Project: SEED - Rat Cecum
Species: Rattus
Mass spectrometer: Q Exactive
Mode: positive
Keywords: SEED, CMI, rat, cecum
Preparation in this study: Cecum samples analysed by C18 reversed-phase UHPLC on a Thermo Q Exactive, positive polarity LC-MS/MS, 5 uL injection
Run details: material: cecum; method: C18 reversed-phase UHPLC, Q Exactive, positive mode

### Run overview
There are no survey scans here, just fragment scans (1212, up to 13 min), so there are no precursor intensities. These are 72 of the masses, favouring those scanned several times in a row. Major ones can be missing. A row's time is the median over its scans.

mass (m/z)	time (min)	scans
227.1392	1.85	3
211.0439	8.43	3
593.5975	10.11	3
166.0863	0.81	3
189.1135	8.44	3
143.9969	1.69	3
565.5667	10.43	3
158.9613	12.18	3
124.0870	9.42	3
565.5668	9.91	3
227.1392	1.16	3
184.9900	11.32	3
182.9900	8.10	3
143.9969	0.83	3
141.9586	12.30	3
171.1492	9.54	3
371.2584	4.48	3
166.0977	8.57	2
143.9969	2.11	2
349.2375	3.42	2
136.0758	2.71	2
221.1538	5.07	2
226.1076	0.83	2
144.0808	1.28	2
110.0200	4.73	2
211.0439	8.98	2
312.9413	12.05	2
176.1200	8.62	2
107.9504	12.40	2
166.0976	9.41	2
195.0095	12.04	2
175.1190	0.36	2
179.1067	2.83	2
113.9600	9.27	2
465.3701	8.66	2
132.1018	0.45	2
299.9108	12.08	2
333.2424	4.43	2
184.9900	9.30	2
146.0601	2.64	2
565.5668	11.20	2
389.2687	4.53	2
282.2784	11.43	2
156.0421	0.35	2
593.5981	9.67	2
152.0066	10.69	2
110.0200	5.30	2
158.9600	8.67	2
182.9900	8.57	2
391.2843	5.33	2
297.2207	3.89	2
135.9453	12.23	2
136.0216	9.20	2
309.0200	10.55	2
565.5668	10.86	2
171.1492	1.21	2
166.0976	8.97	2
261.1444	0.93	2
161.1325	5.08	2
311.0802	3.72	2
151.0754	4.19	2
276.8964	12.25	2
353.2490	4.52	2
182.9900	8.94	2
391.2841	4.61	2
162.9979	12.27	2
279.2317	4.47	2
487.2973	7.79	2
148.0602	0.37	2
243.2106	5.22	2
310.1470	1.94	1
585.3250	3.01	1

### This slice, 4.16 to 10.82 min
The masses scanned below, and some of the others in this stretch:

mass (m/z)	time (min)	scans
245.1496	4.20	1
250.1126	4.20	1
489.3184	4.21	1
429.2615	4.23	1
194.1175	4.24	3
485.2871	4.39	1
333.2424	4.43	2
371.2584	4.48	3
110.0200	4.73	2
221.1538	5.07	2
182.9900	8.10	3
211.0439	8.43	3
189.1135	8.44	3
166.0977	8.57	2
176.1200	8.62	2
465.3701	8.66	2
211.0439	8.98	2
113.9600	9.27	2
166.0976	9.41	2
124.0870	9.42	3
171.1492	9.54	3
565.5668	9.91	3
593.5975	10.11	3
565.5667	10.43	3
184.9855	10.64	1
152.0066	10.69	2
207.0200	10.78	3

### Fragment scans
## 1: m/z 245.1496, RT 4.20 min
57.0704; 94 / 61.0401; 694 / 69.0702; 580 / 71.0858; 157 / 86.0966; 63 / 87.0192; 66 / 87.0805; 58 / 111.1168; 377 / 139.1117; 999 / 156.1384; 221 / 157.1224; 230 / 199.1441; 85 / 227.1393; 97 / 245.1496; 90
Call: [M+H]+ of C11H20N2O4; best candidate, uncertain: 2-(carbamoylcarbamoyl)-2-ethyl-3-methylhexanoic acid, CCCC(C)C(CC)(C(=O)O)C(=O)NC(N)=O. (p = 0.67). Likely class: Carboxylic acids and derivatives.
Chance of each structure for C11H20N2O4 [M+H]+: 2-(carbamoylcarbamoyl)-2-ethyl-3-methylhexanoic acid, CCCC(C)C(CC)(C(=O)O)C(=O)NC(N)=O, p=67%; other, p=33%
Fragment ions: 57.0704: C4H9+; 69.0702: C5H9+; 71.0858: C5H11+; 86.0966: C5H12N+; 87.0192: C2H3N2O2+; 87.0805: C5H11O+; 111.1168: C8H15+; 139.1117: C9H15O+; 156.1384: C9H18NO+; 157.1224: C9H17O2+; 199.1441: C10H19N2O2+; 227.1393: C11H19N2O3+; 245.1496: C11H21N2O4+ (precursor)

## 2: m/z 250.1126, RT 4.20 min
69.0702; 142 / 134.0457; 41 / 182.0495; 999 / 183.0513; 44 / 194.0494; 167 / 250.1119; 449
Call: [M+H]+ of C11H15N5S; best candidate, uncertain: N-(3-methylbut-2-enyl)-2-methylsulfanyl-7H-purin-6-amine, CSc1nc(NCC=C(C)C)c2[nH]cnc2n1. (p = 0.62).
Chance of each structure for C11H15N5S [M+H]+: N-(3-methylbut-2-enyl)-2-methylsulfanyl-7H-purin-6-amine, CSc1nc(NCC=C(C)C)c2[nH]cnc2n1, p=62%; other, p=38%
Fragment ions: 69.0702: C5H9+; 134.0457: C5H4N5+; 182.0495: C6H8N5S+; 194.0494: C7H8N5S+; 250.1119: C11H16N5S+ (precursor)

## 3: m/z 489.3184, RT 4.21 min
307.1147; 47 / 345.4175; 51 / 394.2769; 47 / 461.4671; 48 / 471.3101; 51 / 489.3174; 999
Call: Tentative composition C27H46NaO6+.

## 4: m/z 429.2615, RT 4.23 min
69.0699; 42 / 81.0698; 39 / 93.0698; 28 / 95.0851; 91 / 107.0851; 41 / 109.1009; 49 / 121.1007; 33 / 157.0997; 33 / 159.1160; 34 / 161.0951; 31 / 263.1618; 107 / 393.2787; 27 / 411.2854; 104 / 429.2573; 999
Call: Low-mass fragments fit 121.1007 C9H13+, 109.1009 C8H13+, 107.0851 C8H11+, 95.0851 C7H11+, 93.0698 C7H9+, 81.0698 C6H9+, 69.0699 C5H9+.

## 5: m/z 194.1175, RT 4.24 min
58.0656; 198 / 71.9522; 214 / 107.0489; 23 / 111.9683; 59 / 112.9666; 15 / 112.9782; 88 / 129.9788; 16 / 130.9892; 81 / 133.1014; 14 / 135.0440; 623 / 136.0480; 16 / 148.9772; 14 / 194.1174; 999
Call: Ion C11H16NO2+, likely [M]+ of C11H16NO2; structure open. (p = 0.81).
Chance of each structure for C11H16NO2 [M]+: (4-carboxyphenyl)methyl-trimethylazanium, C[N+](C)(C)Cc1ccc(C(=O)O)cc1, p=48%; (3-carboxyphenyl)methyl-trimethylazanium, C[N+](C)(C)Cc1cccc(C(=O)O)c1, p=3%; other, p=49%
Fragment ions: 58.0656: C3H8N+; 135.0440: C8H7O2+; 194.1174: C11H16NO2+ (precursor)

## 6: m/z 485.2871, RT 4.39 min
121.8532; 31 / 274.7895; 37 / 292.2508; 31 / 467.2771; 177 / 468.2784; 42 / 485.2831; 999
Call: Precursor loses H2O to 467.2771.

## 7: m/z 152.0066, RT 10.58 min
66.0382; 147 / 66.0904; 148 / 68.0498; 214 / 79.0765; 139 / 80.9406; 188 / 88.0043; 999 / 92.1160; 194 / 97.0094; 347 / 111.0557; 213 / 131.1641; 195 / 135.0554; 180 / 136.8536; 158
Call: Unassigned.

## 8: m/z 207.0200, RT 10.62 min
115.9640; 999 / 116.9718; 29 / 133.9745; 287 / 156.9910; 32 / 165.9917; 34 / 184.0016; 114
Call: Reads as inorganic or metal-containing ion. This scan alone may not settle the call. (p = 0.78)

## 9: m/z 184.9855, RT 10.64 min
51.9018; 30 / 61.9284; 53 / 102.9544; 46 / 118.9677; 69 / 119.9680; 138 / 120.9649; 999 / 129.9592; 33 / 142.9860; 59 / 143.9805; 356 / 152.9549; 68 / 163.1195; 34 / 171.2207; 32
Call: Reads as inorganic or metal-containing ion. (p = 0.80)

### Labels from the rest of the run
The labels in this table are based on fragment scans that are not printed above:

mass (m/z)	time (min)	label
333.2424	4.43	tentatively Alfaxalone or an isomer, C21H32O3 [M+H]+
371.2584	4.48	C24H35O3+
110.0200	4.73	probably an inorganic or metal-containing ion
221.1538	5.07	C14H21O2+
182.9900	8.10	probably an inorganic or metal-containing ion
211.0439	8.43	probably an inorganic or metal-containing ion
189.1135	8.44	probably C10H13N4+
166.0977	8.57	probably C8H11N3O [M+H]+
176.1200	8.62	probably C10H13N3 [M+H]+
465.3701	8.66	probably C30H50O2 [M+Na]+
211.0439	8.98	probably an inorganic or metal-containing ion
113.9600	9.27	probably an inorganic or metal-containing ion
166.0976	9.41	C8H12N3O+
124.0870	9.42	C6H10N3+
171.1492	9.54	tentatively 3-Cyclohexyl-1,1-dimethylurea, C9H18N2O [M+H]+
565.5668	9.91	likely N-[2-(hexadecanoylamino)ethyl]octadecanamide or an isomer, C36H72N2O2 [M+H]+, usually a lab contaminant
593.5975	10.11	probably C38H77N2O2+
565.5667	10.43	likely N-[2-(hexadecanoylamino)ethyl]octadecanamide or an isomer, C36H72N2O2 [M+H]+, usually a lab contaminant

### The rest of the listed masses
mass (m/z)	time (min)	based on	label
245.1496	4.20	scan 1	tentatively 2-(carbamoylcarbamoyl)-2-ethyl-3-methylhexanoic acid, C11H20N2O4 [M+H]+
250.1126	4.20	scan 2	tentatively N-(3-methylbut-2-enyl)-2-methylsulfanyl-7H-purin-6-amine, C11H15N5S [M+H]+
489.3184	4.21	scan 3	tentatively C27H46NaO6+
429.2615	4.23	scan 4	unknown
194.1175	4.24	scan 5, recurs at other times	probably C11H16NO2 [M]+ (perhaps background, or a peak's tail)
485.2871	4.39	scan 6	unknown
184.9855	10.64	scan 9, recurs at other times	probably an inorganic or metal-containing ion (perhaps background, or a peak's tail)
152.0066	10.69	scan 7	unknown
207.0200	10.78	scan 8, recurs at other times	probably an inorganic or metal-containing ion (perhaps background, or a peak's tail)